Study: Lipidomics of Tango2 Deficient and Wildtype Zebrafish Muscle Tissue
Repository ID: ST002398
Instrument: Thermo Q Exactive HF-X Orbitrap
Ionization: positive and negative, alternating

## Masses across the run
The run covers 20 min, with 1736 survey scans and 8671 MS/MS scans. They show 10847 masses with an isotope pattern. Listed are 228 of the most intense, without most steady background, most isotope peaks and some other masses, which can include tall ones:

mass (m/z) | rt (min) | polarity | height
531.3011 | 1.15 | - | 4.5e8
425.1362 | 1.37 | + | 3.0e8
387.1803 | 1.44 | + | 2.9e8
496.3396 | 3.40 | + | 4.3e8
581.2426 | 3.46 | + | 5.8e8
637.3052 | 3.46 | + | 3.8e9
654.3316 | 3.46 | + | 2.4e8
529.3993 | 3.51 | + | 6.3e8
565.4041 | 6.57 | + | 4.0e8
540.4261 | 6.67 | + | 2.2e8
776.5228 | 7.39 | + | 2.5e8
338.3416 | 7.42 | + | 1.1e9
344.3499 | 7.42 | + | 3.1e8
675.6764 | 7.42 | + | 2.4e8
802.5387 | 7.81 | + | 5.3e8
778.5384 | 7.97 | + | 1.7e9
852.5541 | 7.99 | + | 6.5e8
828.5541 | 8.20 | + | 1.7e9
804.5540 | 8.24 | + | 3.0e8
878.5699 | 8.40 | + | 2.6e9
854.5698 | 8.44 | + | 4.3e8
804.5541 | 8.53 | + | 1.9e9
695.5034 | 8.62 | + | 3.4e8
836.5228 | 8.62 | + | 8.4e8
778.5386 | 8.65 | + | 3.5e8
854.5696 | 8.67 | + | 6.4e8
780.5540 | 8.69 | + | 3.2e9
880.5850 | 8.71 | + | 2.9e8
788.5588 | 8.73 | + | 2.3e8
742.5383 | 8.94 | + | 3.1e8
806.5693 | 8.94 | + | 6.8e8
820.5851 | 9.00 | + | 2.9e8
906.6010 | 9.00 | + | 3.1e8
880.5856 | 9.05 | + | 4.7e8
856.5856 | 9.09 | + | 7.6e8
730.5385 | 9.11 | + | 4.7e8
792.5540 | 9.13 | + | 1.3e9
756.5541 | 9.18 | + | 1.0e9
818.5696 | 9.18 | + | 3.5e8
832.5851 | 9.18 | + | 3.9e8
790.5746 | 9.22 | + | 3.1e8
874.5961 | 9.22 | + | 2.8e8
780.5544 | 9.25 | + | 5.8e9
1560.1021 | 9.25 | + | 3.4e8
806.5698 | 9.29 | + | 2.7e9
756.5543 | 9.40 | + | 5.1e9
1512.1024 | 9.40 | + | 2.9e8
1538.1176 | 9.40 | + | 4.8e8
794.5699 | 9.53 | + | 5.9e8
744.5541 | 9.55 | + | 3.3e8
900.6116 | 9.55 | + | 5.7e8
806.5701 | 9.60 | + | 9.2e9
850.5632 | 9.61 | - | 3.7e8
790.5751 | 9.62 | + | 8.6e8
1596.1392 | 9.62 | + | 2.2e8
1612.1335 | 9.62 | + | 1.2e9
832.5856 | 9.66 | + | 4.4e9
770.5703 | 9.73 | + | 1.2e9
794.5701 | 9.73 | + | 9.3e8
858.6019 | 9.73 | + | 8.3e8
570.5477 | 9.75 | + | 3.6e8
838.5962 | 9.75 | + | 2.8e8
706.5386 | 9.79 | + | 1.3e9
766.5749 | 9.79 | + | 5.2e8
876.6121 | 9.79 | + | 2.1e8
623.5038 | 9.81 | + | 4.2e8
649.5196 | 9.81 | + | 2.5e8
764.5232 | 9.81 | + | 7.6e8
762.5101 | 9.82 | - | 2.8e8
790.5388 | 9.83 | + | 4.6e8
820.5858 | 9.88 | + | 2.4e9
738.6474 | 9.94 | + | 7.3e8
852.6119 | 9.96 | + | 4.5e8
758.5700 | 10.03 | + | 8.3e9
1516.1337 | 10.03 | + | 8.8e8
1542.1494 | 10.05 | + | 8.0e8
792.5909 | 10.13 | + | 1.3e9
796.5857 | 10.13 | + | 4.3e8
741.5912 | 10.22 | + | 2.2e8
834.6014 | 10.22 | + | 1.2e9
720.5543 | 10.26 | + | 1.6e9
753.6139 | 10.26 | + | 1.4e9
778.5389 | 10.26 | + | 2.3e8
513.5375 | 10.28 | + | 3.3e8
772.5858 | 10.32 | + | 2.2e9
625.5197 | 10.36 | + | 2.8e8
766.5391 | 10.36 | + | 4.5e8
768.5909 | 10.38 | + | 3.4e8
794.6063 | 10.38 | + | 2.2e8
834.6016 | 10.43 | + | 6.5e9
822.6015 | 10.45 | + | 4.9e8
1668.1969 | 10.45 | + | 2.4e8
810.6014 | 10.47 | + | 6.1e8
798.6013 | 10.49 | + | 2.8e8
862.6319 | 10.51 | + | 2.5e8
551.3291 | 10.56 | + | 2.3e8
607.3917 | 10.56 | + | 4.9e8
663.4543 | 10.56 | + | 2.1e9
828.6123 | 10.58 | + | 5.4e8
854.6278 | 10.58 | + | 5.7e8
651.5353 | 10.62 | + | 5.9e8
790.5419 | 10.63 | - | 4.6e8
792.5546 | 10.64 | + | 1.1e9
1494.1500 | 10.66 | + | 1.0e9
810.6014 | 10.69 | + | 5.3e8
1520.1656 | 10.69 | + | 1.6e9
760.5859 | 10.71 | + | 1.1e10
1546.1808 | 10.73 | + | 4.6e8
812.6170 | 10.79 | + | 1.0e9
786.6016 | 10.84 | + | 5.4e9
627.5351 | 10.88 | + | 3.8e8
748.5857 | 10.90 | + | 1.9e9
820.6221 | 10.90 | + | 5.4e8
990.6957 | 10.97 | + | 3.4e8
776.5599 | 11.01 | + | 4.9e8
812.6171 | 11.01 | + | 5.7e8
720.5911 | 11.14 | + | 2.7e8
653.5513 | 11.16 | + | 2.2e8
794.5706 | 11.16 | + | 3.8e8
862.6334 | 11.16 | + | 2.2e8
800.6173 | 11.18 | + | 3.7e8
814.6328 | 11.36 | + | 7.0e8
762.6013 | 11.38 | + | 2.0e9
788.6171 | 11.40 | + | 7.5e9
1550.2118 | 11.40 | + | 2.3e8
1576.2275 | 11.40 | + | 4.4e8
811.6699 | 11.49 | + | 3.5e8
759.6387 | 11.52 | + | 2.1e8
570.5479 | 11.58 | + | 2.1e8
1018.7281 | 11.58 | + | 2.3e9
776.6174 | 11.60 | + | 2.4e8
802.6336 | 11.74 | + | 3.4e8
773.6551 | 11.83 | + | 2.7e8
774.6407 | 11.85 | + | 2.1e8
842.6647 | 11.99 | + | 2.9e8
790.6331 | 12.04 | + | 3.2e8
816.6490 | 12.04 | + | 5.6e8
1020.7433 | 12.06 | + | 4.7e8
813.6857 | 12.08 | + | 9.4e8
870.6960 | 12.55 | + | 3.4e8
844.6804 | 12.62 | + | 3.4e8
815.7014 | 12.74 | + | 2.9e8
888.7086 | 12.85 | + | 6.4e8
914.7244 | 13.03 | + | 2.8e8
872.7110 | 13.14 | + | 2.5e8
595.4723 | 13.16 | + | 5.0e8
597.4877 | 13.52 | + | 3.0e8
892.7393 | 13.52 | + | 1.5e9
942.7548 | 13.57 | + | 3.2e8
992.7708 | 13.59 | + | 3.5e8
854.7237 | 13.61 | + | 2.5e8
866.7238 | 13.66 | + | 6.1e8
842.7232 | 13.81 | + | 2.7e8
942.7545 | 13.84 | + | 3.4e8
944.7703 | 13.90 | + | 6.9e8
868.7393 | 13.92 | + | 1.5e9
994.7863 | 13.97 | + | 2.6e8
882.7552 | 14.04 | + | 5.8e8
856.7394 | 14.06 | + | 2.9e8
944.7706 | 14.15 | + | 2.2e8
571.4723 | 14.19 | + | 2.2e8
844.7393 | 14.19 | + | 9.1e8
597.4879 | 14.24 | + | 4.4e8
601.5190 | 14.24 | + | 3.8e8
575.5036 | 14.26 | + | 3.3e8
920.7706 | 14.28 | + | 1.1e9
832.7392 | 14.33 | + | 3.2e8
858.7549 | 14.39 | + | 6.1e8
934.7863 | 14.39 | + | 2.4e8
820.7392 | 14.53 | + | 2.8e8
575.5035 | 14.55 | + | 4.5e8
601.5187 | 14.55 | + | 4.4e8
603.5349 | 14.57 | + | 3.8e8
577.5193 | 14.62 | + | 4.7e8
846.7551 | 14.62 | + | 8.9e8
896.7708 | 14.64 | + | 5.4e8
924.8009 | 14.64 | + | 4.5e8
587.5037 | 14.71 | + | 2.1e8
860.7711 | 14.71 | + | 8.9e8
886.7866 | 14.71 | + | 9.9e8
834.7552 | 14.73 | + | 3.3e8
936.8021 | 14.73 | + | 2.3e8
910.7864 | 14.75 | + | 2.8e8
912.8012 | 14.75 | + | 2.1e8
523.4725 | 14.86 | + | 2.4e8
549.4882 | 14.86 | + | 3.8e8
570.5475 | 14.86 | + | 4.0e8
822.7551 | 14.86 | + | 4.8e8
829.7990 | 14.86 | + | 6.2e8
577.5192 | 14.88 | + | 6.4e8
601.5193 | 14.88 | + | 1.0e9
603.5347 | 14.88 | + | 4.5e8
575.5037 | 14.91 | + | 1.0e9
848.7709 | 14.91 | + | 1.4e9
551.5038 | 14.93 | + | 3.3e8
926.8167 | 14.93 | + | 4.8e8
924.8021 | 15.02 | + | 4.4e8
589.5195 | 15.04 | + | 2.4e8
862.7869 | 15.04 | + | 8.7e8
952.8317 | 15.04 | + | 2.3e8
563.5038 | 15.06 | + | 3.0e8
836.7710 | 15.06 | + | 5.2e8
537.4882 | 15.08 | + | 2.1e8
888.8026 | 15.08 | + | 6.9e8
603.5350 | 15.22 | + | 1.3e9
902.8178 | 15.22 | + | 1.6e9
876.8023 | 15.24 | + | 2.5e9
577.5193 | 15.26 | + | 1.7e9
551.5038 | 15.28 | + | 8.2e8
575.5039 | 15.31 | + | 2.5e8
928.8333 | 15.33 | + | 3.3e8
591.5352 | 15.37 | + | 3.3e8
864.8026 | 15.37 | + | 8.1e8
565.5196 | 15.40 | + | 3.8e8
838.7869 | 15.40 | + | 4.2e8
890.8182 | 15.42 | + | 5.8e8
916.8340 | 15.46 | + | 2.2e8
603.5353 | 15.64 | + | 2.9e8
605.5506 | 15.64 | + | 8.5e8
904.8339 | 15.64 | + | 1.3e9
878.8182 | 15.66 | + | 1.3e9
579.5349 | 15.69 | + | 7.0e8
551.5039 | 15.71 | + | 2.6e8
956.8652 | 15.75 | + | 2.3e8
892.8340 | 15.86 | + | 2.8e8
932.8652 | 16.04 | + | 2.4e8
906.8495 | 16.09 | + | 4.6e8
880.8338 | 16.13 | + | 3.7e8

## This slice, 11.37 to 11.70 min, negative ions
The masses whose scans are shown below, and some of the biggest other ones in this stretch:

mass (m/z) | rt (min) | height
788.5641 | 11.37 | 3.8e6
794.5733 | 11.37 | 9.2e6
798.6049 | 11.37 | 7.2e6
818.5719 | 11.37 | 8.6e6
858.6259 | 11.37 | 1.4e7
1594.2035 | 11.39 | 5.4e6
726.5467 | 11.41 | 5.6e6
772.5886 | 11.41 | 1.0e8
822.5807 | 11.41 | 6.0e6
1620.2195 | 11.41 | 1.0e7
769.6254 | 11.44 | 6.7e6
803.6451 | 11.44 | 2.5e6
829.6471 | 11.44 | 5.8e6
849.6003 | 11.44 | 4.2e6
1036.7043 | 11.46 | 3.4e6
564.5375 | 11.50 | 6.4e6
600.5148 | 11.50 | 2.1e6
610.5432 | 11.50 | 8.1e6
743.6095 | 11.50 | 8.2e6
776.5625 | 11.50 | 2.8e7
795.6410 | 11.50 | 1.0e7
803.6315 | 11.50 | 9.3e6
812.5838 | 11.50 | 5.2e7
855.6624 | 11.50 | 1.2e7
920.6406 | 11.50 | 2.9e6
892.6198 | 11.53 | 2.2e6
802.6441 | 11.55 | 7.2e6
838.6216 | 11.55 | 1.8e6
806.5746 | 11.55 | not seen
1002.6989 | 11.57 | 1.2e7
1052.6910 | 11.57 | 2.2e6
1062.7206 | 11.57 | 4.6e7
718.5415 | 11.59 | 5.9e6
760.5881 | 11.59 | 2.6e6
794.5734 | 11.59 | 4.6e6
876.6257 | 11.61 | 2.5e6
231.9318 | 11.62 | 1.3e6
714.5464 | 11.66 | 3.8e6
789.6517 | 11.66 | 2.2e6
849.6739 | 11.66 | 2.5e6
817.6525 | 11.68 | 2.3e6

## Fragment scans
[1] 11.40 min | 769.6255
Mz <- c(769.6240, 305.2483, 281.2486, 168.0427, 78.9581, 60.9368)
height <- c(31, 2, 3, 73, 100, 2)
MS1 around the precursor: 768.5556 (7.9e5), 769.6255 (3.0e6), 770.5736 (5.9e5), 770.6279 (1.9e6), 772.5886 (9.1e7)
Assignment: Ion formula probably C44H86N2O6P-.

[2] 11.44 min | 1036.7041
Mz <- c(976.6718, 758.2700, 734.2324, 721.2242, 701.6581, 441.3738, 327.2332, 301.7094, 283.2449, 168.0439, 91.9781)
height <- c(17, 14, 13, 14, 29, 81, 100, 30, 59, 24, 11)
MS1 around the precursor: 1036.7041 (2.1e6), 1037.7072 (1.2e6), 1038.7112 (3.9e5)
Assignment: Probably PC 52:11, C60H98NO8P, as [M+HCOO]-.
Annotated peaks: 168.0439 C4H11NO4P-; 283.2449 C21H31-; 441.3738 C30H49O2-; 701.6581 C43H90O4P-

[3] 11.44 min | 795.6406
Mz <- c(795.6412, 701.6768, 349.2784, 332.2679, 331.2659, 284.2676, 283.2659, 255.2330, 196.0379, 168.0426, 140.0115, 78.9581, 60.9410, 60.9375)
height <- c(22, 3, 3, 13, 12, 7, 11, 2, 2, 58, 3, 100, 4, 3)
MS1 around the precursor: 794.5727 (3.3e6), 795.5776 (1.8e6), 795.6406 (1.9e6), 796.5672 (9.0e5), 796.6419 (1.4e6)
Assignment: Ion formula probably C46H88N2O6P-. Another ion of the same compound would help confirm this. The spectrum may be mixed.

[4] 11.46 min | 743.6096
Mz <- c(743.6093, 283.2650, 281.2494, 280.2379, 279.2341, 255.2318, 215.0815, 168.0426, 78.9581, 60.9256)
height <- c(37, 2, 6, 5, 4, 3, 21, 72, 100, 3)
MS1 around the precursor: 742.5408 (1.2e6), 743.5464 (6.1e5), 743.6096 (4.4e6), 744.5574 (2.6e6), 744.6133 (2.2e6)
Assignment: Ion formula probably C42H84N2O6P-. Another ion of the same compound would help confirm this.

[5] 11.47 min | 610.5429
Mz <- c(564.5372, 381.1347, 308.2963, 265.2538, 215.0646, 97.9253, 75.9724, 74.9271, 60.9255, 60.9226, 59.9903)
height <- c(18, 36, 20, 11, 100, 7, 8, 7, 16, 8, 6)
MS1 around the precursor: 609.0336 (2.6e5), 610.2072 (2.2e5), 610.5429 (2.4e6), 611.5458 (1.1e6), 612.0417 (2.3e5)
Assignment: Ion formula probably C37H72NO5-. Some main peaks are unassigned, so the spectrum may be mixed.

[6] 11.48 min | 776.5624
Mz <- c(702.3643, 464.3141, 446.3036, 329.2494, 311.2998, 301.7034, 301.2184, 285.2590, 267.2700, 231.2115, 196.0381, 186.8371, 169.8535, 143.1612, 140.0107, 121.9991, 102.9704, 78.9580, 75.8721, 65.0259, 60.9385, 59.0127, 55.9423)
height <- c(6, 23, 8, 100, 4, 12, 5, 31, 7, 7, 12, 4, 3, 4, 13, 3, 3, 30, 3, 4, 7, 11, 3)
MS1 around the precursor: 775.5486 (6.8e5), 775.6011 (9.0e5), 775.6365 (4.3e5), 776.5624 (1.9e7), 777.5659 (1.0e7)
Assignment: Ion formula probably C45H79NO7P-. This spectrum alone may not be enough to confirm it.
Annotated peaks: 196.0381 C5H11NO5P-; 267.2700 C18H35O-; 285.2590 C21H33-; 301.2184 C20H29O2-; 329.2494 C22H33O2-

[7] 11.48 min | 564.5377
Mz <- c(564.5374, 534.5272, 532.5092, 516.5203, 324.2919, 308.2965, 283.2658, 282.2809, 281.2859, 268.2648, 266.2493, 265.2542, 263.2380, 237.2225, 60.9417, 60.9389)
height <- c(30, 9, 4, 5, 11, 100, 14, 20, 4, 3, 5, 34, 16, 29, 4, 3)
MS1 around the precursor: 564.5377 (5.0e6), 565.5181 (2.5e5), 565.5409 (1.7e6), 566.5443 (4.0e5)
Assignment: Appears at about the same time as scan 5, and together they fit one molecule, C36H71NO3, as [M+HCOO]- there and [M-H]- here. Cer 36:1;O2, C36H71NO3, [M-H]- (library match).
Annotated peaks: 237.2225 C16H29O-; 263.2380 C18H31O-; 265.2542 C18H33O-; 282.2809 C18H36NO-; 283.2658 C18H35O2-; 308.2965 C20H38NO-; 324.2919 C20H38NO2-; 534.5272 C35H68NO2- (CH2O lost); 564.5374 precursor

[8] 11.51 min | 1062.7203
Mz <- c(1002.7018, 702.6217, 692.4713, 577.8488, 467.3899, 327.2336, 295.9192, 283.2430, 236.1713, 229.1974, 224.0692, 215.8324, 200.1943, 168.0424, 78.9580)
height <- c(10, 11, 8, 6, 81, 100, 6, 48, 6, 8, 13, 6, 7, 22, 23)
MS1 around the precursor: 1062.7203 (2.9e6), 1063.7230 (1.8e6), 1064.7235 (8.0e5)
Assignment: [M+HCOO]- of PC 54:12, C62H100NO8P.
Annotated peaks: 224.0692 C7H15NO5P-; 229.1974 C17H25-; 283.2430 C21H31-; 327.2336 C22H31O2-; 1002.7018 C61H97NO8P- (C2H4O2 lost)

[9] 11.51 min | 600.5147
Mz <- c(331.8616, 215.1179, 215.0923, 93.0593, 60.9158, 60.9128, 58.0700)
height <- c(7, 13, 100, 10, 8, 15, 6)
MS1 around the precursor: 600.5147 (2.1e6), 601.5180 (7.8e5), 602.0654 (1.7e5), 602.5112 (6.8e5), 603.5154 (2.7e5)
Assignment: Comes out with scan 7, and together they fit one molecule, C36H71NO3, as [M-H]- there and [M+Cl]- here. The ion is then C36H71ClNO3-.

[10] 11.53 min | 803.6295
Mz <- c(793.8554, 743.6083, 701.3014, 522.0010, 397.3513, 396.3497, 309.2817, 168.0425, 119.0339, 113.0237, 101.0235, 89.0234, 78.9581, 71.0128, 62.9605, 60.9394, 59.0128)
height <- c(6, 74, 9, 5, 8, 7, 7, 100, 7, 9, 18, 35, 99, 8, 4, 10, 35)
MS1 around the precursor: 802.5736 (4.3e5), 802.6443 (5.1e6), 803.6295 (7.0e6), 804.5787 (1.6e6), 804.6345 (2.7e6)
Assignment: Level 3: SM 38:1;O2 | C43H87N2O6P | [M+HCOO]-.
Annotated peaks: 168.0425 C8H8O4-•; 309.2817 C20H37O2-; 396.3497 C24H46NO3-; 743.6083 C42H84N2O6P- (C2H4O2 lost)

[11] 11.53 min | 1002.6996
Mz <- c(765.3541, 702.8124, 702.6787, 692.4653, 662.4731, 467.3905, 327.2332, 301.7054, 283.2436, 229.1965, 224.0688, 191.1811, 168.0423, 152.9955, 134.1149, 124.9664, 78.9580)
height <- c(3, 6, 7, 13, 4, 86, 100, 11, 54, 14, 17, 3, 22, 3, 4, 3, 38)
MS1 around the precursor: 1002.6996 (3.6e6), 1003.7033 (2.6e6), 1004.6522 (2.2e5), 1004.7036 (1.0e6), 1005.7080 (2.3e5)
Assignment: Comes out with scan 8, which has this ion among its fragments, so it may be a piece broken off in the ion source. Going by this scan only: Ion formula probably C61H97NO8P-. Another ion of the same compound would help confirm this.
Annotated peaks: 229.1965 C17H25-; 283.2436 C21H31-; 702.6787 C46H88NO3-

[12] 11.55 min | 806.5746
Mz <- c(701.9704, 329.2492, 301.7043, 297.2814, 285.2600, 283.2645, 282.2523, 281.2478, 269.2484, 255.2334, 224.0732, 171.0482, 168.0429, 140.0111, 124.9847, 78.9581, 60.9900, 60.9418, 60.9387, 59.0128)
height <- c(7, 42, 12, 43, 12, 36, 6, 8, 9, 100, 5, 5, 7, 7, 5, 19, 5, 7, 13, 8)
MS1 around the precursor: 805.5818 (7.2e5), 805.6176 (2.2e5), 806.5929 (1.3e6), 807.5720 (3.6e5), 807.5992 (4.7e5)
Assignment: Fragments are those of a phosphatidylethanolamine. Mass fits PE 19:0_22:5, C46H82NO8P, as [M-H]-.
Annotated peaks: 168.0429 C4H11NO4P-; 224.0732 C14H10NO2-; 255.2334 C16H31O2-; 269.2484 C17H33O2-; 283.2645 C18H35O2-; 285.2600 C21H33-; 297.2814 C19H37O2-; 329.2492 C22H33O2-

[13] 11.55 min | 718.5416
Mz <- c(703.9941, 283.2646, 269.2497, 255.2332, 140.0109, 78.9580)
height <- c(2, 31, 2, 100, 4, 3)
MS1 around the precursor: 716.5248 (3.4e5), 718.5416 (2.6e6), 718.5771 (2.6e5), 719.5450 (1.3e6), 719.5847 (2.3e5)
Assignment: phosphatidylethanolamine; PE 16:0_18:0; C39H78NO8P; [M-H]-.
Annotated peaks: 255.2332 C16H31O2-; 283.2646 C18H35O2-

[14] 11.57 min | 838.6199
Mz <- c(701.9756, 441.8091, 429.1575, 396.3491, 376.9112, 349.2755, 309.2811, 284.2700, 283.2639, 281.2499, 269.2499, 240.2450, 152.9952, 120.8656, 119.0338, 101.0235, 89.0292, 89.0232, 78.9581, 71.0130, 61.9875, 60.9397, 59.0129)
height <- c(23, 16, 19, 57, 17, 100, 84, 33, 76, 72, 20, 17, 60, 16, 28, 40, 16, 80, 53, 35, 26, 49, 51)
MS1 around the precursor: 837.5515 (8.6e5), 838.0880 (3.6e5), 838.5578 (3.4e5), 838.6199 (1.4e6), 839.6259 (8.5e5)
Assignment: Ion formula probably C44H89NO11P-. Another ion of the same compound would help confirm this.

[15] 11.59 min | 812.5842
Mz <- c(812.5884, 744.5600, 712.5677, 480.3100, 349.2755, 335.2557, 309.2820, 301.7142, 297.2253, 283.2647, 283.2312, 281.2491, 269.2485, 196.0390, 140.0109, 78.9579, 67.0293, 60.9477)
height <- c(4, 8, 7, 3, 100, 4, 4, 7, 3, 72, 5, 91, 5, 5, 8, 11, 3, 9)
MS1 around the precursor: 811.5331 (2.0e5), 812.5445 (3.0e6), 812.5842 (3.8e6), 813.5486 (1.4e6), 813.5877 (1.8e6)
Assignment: Likely formula C45H84NO9P ([M-H]-, ion C45H83NO9P-).
Annotated peaks: 196.0390 C5H11NO5P-; 269.2485 C17H33O2-; 281.2491 C18H33O2-; 283.2647 C18H35O2-; 349.2755 C22H37O3-; 712.5677 C41H79NO6P- (C4H4O3 lost); 744.5600 C41H79NO8P- (C4H4O lost); 812.5884 precursor
Ranked candidates for C45H84NO9P [M-H]-: CCCCCCCCCCCCCCCCCC(=O)OCC(COP(=O)(O)OCCN)OC(=O)CCCCCCCCCCc1oc(CCCCC)c(C)c1C (in silico): 0.17; other: 0.83

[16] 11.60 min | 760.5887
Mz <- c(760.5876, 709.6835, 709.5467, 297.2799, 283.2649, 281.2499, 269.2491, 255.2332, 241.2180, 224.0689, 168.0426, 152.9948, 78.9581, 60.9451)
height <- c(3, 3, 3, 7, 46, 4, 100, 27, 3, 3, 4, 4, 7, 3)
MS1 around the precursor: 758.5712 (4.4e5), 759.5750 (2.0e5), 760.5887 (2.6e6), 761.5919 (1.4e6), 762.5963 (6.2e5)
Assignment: Likely formula C42H84NO8P ([M-H]-, ion C42H83NO8P-).
Annotated peaks: 255.2332 C16H31O2-; 269.2491 C17H33O2-; 283.2649 C18H35O2-; 297.2799 C19H37O2-; 760.5876 precursor

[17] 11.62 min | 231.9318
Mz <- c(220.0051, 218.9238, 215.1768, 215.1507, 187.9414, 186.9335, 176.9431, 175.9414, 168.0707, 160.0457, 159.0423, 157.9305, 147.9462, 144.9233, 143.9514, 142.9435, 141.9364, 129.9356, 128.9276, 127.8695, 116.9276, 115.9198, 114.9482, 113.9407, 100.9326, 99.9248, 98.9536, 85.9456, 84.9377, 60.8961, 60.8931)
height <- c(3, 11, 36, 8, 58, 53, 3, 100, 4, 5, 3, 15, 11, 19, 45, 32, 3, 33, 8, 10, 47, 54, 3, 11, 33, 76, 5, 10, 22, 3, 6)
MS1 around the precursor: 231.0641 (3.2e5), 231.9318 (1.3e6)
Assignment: Likely inorganic or metal-containing ion.

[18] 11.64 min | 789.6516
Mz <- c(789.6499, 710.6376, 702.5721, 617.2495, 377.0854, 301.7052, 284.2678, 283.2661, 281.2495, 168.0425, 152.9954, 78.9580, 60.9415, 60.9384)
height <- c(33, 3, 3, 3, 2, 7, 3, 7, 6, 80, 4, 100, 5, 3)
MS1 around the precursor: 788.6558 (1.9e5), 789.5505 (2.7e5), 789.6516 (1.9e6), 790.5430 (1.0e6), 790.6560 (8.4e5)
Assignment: Ion formula probably C44H90N2O7P-. Another ion of the same compound would help confirm this.

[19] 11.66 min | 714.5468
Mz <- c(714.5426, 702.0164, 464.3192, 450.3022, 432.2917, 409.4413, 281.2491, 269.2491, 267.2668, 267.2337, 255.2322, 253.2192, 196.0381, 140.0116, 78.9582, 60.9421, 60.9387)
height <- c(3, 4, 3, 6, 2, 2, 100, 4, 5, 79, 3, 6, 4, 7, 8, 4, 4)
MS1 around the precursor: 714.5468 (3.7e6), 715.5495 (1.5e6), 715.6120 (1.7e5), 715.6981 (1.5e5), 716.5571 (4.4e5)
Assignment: Likely formula C40H78NO7P ([M-H]-, ion C40H77NO7P-).
Annotated peaks: 140.0116 C2H7NO4P-; 196.0381 C5H11NO5P-; 253.2192 C16H29O2-; 267.2337 C17H31O2-; 269.2491 C17H33O2-; 281.2491 C18H33O2-; 450.3022 C22H45NO6P-; 714.5426 precursor

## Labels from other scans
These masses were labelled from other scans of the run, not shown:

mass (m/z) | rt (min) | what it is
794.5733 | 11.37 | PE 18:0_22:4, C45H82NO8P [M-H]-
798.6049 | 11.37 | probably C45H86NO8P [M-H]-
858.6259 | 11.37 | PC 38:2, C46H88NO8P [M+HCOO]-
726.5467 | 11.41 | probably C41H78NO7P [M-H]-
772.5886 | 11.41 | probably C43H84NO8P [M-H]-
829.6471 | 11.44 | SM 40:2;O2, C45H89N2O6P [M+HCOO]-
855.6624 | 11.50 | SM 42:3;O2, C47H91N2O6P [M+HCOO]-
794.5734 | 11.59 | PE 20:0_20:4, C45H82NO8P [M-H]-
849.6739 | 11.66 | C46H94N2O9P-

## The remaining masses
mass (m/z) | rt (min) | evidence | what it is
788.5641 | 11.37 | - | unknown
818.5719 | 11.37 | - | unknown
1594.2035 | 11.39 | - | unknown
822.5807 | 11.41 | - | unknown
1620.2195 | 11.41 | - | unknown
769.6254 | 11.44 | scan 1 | tentatively C44H86N2O6P-
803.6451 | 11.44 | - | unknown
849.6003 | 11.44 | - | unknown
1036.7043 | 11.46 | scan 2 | likely PC 52:11, C60H98NO8P [M+HCOO]-
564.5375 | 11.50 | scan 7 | putatively Cer 36:1;O2, C36H71NO3 [M-H]-
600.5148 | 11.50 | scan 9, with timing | probably [M+Cl]- of the molecule that gives 564.5375 (putatively Cer 36:1;O2)
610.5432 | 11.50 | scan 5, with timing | probably [M+HCOO]- of the molecule that gives 564.5375 (putatively Cer 36:1;O2)
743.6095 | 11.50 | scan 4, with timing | C42H84N2O6P-, probably an in-source fragment of the molecule that gives 803.6315 (SM 38:1;O2)
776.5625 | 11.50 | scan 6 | tentatively C45H79NO7P-
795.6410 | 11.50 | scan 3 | tentatively C46H88N2O6P- (the spectrum may be mixed)
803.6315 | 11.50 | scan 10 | SM 38:1;O2, C43H87N2O6P [M+HCOO]-
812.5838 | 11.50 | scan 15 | probably C45H84NO9P [M-H]-
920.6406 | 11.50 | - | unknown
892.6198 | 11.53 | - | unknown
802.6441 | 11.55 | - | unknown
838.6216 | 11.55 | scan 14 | tentatively C44H89NO11P-
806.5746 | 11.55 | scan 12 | PE 19:0_22:5, C46H82NO8P [M-H]- (not in the survey scan, so doubtful)
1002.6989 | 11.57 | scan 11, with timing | C61H97NO8P-, probably an in-source fragment of the molecule that gives 1062.7206 (PC 54:12)
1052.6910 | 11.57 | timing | probably [M+Cl]- of the molecule that gives 1062.7206 (PC 54:12)
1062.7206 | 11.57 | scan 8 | PC 54:12, C62H100NO8P [M+HCOO]-
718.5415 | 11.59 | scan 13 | PE 16:0_18:0, C39H78NO8P [M-H]-
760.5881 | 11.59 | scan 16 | probably C42H84NO8P [M-H]-
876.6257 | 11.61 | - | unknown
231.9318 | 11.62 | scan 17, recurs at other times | probably an inorganic or metal-containing ion (perhaps background, or a peak's tail)
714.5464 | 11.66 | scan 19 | probably C40H78NO7P [M-H]-
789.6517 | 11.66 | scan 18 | tentatively C44H90N2O7P-
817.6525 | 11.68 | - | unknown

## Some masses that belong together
- At 11.50 min, 2 masses probably come from one molecule, SM 38:1;O2 (C43H87N2O6P): 803.6315 [M+HCOO]- and 743.6095 fragment.
- At 11.50 min, 3 masses probably come from one molecule, putatively Cer 36:1;O2 (C36H71NO3): 564.5375 [M-H]-, 610.5432 [M+HCOO]- and 600.5148 [M+Cl]-.
- At 11.57 min, 3 masses probably come from one molecule, PC 54:12 (C62H100NO8P): 1062.7206 [M+HCOO]-, 1052.6910 [M+Cl]- and 1002.6989 fragment.